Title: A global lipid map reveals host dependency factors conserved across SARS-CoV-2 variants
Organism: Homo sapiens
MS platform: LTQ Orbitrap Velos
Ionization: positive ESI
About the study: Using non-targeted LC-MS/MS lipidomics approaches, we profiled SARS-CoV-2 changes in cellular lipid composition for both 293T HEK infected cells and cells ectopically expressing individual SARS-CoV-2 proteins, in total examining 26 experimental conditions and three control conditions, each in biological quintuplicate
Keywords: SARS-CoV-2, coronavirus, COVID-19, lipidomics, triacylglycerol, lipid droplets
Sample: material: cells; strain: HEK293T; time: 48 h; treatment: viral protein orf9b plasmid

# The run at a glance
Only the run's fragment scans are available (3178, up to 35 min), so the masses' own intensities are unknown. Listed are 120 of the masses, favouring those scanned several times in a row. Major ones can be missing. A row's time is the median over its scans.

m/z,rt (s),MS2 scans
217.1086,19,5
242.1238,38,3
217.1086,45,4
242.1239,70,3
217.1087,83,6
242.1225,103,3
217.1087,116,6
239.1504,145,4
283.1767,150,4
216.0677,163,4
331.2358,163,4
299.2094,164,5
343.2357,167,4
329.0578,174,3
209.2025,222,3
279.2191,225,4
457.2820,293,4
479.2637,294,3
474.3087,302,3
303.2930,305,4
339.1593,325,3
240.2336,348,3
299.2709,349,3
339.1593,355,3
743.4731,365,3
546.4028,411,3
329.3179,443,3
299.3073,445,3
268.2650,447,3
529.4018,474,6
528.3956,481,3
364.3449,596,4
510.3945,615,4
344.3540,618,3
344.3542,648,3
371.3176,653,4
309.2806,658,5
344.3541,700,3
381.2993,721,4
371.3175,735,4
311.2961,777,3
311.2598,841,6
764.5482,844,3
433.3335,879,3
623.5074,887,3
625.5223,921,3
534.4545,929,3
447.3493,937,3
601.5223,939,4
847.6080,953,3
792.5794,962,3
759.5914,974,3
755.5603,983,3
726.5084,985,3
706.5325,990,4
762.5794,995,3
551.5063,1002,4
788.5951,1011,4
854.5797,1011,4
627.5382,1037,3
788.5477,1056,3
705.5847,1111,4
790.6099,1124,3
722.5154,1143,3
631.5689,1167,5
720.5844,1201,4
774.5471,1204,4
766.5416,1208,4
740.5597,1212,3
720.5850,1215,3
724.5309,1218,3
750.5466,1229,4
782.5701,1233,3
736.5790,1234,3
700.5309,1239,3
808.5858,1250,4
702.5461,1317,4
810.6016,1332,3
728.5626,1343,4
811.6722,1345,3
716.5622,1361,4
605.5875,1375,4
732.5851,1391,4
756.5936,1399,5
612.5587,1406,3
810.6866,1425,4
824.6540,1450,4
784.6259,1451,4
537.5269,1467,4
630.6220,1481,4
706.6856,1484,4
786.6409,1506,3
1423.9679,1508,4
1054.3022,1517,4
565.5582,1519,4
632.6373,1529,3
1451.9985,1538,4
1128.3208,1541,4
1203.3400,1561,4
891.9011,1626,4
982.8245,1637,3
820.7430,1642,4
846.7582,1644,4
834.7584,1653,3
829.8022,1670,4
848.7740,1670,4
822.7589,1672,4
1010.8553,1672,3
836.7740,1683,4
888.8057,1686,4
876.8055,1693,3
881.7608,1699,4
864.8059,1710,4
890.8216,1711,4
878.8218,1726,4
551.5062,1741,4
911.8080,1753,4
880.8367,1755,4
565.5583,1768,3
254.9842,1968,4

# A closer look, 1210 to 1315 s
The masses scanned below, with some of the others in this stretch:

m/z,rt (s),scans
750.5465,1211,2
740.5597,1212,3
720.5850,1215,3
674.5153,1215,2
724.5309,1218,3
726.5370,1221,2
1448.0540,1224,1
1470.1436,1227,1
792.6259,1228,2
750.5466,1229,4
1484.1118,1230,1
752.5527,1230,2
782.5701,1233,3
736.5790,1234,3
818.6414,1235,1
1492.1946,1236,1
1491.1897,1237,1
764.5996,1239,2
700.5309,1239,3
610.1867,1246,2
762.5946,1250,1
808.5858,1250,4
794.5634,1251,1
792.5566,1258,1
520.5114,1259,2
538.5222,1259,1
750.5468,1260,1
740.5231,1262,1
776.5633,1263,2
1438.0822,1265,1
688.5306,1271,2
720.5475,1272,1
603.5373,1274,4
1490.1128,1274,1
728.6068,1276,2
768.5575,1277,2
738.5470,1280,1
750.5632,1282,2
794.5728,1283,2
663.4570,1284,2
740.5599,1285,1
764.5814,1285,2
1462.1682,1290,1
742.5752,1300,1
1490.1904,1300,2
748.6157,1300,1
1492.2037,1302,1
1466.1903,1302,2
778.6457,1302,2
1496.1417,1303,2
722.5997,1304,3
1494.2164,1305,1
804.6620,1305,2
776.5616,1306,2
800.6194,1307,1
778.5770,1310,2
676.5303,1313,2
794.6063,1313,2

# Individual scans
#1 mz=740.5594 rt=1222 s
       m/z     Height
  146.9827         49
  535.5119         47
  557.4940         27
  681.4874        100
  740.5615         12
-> A weak lead: PC O-32:1, C40H80NO7P, [M+Na]+.
Peak formulas, by exact mass: 146.9827: C2H5NaO4P+; 535.5119: C35H67O3+; 557.4940: C35H66NaO3+; 681.4874: C37H71NaO7P+ loss of C3H9N; 740.5615: C40H80NNaO7P+ (precursor)

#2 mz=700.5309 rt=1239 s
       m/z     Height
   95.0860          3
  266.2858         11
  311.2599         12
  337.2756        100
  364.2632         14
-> C39H74NO7P, seen as [M+H]+: PE O-34:3. Belongs to ether phosphatidylethanolamine.
Peak formulas, by exact mass: 95.0860: C7H11+; 266.2858: C18H36N+; 311.2599: C19H35O3+; 337.2756: C21H37O3+; 364.2632: C18H39NO4P+

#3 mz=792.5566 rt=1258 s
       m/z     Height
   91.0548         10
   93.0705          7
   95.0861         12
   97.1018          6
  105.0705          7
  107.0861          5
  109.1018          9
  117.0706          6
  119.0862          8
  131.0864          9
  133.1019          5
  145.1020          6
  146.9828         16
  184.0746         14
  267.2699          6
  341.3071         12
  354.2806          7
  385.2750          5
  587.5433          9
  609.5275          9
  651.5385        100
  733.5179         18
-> The ion is C45H79NO8P+. Likely class: Glycerophospholipids.
Peak formulas, by exact mass: 91.0548: C7H7+; 93.0705: C7H9+; 95.0861: C7H11+; 97.1018: C7H13+; 105.0705: C8H9+; 107.0861: C8H11+; 109.1018: C8H13+; 117.0706: C9H9+; 119.0862: C9H11+; 131.0864: C10H11+; 133.1019: C10H13+; 145.1020: C11H13+; 184.0746: C5H15NO4P+; 267.2699: C18H35O+; 341.3071: C21H41O3+; 354.2806: C24H36NO+; 385.2750: C25H37O3+; 587.5433: C39H71O3+; 609.5275: C41H69O3+; 651.5385: C43H71O4+

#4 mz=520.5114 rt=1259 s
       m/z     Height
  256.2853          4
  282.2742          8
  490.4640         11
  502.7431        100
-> The ion is C34H66NO2+. A better scan would help confirm this. Some main peaks are unassigned, so the spectrum may be mixed.

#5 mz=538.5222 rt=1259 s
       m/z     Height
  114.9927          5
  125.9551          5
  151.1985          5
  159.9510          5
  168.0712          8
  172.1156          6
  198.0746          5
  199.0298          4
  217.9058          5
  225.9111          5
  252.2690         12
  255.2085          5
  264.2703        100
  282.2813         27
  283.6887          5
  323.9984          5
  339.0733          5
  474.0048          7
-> Fragments are those of a ceramide. Mass fits Cer 18:1;O2/16:0, C34H67NO3, as [M+H]+.
Peak formulas, by exact mass: 264.2703: C18H34N+; 282.2813: C18H36NO+

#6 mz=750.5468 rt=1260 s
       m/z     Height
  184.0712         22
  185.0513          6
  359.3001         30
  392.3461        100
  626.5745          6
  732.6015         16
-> A weak lead: PE 38:4, C43H78NO8P, [M+H-H2O]+. A better scan would help confirm this.

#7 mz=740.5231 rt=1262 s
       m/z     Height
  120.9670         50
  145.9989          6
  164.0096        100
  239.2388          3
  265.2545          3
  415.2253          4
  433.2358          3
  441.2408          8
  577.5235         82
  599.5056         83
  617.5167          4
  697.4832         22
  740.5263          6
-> C39H76NNaO8P+; most likely C39H76NO8P as [M+Na]+. No structure assigned. Likely class: Glycerophospholipids.
Peak formulas, by exact mass: 145.9989: C2H6NNaO3P+; 164.0096: C2H8NNaO4P+; 441.2408: C21H39NaO6P+; 577.5235: C37H69O4+; 599.5056: C37H68NaO4+; 697.4832: C37H71NaO8P+ loss of C2H5N; 740.5263: C39H76NNaO8P+ (precursor)

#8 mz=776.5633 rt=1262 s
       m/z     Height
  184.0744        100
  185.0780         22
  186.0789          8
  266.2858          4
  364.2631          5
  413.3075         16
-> The ion is C45H79NO7P+. Likely class: Glycerophospholipids.
Peak formulas, by exact mass: 184.0744: C5H15NO4P+; 364.2631: C18H39NO4P+; 413.3075: C27H41O3+

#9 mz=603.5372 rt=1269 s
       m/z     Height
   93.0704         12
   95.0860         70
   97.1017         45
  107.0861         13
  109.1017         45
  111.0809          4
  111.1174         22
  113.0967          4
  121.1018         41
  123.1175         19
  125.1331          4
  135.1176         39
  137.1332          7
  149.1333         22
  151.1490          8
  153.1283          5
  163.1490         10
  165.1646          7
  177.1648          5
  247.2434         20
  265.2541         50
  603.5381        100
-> The ion is C39H71O4+. Likely class: Glycerolipids.
Peak formulas, by exact mass: 93.0704: C7H9+; 95.0860: C7H11+; 97.1017: C7H13+; 107.0861: C8H11+; 109.1017: C8H13+; 111.0809: C7H11O+; 111.1174: C8H15+; 113.0967: C7H13O+; 121.1018: C9H13+; 123.1175: C9H15+; 125.1331: C9H17+; 135.1176: C10H15+; 137.1332: C10H17+; 149.1333: C11H17+; 151.1490: C11H19+; 153.1283: C10H17O+; 163.1490: C12H19+; 165.1646: C12H21+; 177.1648: C13H21+; 247.2434: C18H31+; 265.2541: C18H33O+; 603.5381: C39H71O4+ (precursor)

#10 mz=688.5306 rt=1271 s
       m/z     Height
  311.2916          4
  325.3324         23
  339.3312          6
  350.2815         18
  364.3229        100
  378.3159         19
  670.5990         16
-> C38H75NO7P+; most likely C38H74NO7P as [M+H]+. No structure assigned. Likely class: Glycerophospholipids. A better scan would help confirm this.
Peak formulas, by exact mass: 364.3229: C23H42NO2+; 378.3159: C20H45NO3P+

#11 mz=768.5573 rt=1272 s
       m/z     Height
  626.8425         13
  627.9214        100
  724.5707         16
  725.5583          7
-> Tentative composition C43H79NO8P+. A better scan would help confirm this. Some main peaks are unassigned, so the spectrum may be mixed.

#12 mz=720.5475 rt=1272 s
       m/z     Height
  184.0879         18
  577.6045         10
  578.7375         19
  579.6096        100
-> Tentative composition C39H77NO8P+. The selected precursor is its M+2 isotope peak.

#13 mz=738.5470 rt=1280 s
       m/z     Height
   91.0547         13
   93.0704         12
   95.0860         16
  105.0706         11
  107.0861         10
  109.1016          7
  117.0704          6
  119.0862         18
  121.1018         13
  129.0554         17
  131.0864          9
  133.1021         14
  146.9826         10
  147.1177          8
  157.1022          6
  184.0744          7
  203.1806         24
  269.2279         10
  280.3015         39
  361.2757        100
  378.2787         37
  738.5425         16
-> The ion is C42H77NO7P+. Likely class: Glycerophospholipids.
Peak formulas, by exact mass: 91.0547: C7H7+; 93.0704: C7H9+; 95.0860: C7H11+; 105.0706: C8H9+; 107.0861: C8H11+; 109.1016: C8H13+; 117.0704: C9H9+; 119.0862: C9H11+; 121.1018: C9H13+; 129.0554: C6H9O3+; 131.0864: C10H11+; 133.1021: C10H13+; 147.1177: C11H15+; 157.1022: C12H13+; 184.0744: C5H15NO4P+; 203.1806: C15H23+; 269.2279: C20H29+; 280.3015: C19H38N+; 361.2757: C23H37O3+; 378.2787: C19H41NO4P+; 738.5425: C42H77NO7P+ (precursor)

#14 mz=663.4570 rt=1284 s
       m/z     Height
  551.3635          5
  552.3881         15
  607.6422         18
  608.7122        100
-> The ion is C42H64O4P+. A better scan would help confirm this. Some main peaks are unassigned, so the spectrum may be mixed.

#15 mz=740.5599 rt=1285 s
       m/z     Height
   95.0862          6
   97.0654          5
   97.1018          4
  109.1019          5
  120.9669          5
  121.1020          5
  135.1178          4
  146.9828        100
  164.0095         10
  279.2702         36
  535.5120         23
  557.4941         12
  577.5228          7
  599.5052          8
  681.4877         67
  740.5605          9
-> C40H80NNaO7P+; most likely C40H80NO7P as [M+Na]+. No structure assigned. Likely class: Glycerophospholipids.
Peak formulas, by exact mass: 95.0862: C7H11+; 97.0654: C6H9O+; 109.1019: C8H13+; 121.1020: C9H13+; 135.1178: C10H15+; 146.9828: C2H5NaO4P+; 164.0095: C2H8NNaO4P+; 279.2702: C19H35O+; 535.5120: C35H67O3+; 557.4941: C35H66NaO3+; 577.5228: C37H69O4+; 681.4877: C37H71NaO7P+ loss of C3H9N; 740.5605: C40H80NNaO7P+ (precursor)

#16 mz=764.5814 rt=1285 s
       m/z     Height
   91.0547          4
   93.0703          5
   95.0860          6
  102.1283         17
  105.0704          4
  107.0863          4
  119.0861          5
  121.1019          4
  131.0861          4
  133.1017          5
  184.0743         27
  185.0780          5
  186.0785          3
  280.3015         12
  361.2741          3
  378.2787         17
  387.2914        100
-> Small ions: 133.1017 C10H13+, 119.0861 C9H11+, 102.1283 C6H16N+, 95.0860 C7H11+, 93.0703 C7H9+.

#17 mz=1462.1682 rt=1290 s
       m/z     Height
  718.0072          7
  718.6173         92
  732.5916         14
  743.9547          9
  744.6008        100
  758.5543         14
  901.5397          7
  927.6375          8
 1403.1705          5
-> Tentative composition C80H164N2NaO14P2+. This ion alone may not settle the call. Some main peaks are unassigned, so the spectrum may be mixed.

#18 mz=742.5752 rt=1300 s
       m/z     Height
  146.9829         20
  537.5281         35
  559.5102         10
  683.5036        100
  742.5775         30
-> C40H82NNaO7P+; most likely C40H82NO7P as [M+Na]+. No structure assigned. Likely class: Glycerophospholipids.
Peak formulas, by exact mass: 146.9829: C2H5NaO4P+; 537.5281: C35H69O3+; 683.5036: C37H73NaO7P+ loss of C3H9N; 742.5775: C40H82NNaO7P+ (precursor)

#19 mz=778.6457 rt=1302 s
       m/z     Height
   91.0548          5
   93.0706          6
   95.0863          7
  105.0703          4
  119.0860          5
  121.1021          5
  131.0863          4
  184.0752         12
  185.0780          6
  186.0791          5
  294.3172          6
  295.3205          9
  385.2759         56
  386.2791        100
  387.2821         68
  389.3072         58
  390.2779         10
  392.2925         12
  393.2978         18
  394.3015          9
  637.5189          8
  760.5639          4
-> Small ions: 119.0860 C9H11+, 95.0863 C7H11+, 93.0706 C7H9+.

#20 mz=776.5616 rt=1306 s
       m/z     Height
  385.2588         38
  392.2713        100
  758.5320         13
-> The ion is C45H79NO7P+. Likely class: Glycerophospholipids. A better scan would help confirm this.

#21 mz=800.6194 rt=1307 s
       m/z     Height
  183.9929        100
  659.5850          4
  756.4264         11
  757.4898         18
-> Tentative composition C45H87NO8P+. Likely class: Glycerophospholipids.
Peak formulas, by exact mass: 183.9929: C7H5O4P+•

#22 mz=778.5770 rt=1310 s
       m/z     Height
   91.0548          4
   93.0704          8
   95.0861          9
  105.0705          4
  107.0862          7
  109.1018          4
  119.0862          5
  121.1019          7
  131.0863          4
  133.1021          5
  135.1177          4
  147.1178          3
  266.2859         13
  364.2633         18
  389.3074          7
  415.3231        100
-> The ion is C45H81NO7P+. Likely class: Glycerophospholipids.
Peak formulas, by exact mass: 91.0548: C7H7+; 93.0704: C7H9+; 95.0861: C7H11+; 105.0705: C8H9+; 107.0862: C8H11+; 109.1018: C8H13+; 119.0862: C9H11+; 121.1019: C9H13+; 133.1021: C10H13+; 266.2859: C18H36N+; 364.2633: C18H39NO4P+; 389.3074: C25H41O3+; 415.3231: C27H43O3+

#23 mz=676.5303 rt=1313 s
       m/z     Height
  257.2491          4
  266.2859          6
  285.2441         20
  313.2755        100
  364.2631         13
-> C37H75NO7P+; most likely C37H74NO7P as [M+H]+. No structure assigned. Likely class: Glycerophospholipids.
Peak formulas, by exact mass: 257.2491: C16H33O2+; 266.2859: C18H36N+; 285.2441: C17H33O3+; 313.2755: C19H37O3+; 364.2631: C18H39NO4P+

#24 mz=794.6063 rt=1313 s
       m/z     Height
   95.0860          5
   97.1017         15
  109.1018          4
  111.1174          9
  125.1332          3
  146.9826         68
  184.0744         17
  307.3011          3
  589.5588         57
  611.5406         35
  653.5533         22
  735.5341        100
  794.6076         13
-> A weak lead: PC O-36:2, C44H86NO7P, [M+Na]+.
Peak formulas, by exact mass: 95.0860: C7H11+; 97.1017: C7H13+; 111.1174: C8H15+; 146.9826: C2H5NaO4P+; 589.5588: C39H73O3+; 611.5406: C39H72NaO3+; 735.5341: C41H77NaO7P+ loss of C3H9N; 794.6076: C44H86NNaO7P+ (precursor)

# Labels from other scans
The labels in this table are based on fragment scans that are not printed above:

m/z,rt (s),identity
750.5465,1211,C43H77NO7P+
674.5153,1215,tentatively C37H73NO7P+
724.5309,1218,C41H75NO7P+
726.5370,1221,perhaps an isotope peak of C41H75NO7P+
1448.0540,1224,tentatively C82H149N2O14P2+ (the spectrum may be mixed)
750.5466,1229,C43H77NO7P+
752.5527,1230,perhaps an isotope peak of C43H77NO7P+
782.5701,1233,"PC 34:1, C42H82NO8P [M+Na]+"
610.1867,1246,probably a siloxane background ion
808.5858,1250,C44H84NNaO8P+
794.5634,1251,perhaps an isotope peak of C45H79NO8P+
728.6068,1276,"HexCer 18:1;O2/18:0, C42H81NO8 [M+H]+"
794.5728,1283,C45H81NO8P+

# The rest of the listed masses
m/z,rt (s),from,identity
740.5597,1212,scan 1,"tentatively PC O-32:1, C40H80NO7P [M+Na]+"
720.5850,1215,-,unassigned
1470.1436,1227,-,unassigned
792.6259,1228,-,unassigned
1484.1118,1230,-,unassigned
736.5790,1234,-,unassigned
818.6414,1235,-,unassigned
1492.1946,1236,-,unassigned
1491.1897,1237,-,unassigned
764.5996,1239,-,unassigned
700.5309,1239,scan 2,"putatively PE O-34:3, C39H74NO7P [M+H]+"
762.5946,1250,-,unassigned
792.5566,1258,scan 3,C45H79NO8P+
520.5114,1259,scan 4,probably C34H66NO2+ (the spectrum may be mixed)
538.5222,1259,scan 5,"Cer 18:1;O2/16:0, C34H67NO3 [M+H]+"
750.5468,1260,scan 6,"tentatively PE 38:4, C43H78NO8P [M+H-H2O]+"
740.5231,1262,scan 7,probably C39H76NO8P [M+Na]+
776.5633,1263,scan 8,C45H79NO7P+
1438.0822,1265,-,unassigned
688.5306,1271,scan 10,probably C38H74NO7P [M+H]+
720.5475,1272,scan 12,perhaps an isotope peak of C39H77NO8P+
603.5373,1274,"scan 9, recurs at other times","C39H71O4+ (perhaps background, or a peak's tail)"
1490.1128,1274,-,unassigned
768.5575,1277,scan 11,tentatively C43H79NO8P+ (the spectrum may be mixed)
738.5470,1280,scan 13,C42H77NO7P+
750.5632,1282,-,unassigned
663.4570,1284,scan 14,probably C42H64O4P+ (the spectrum may be mixed)
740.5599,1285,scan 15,probably C40H80NO7P [M+Na]+
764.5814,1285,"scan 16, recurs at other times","unassigned (perhaps background, or a peak's tail)"
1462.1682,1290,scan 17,tentatively C80H164N2NaO14P2+ (the spectrum may be mixed)
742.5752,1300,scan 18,probably C40H82NO7P [M+Na]+
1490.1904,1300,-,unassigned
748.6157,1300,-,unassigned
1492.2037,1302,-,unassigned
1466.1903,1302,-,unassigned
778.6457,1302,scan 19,unassigned
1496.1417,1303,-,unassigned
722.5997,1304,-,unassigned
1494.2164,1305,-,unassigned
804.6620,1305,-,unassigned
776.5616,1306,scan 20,probably C45H79NO7P+
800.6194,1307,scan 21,tentatively C45H87NO8P+
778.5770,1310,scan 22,C45H81NO7P+
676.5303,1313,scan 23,probably C37H74NO7P [M+H]+
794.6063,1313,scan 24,"tentatively PC O-36:2, C44H86NO7P [M+Na]+"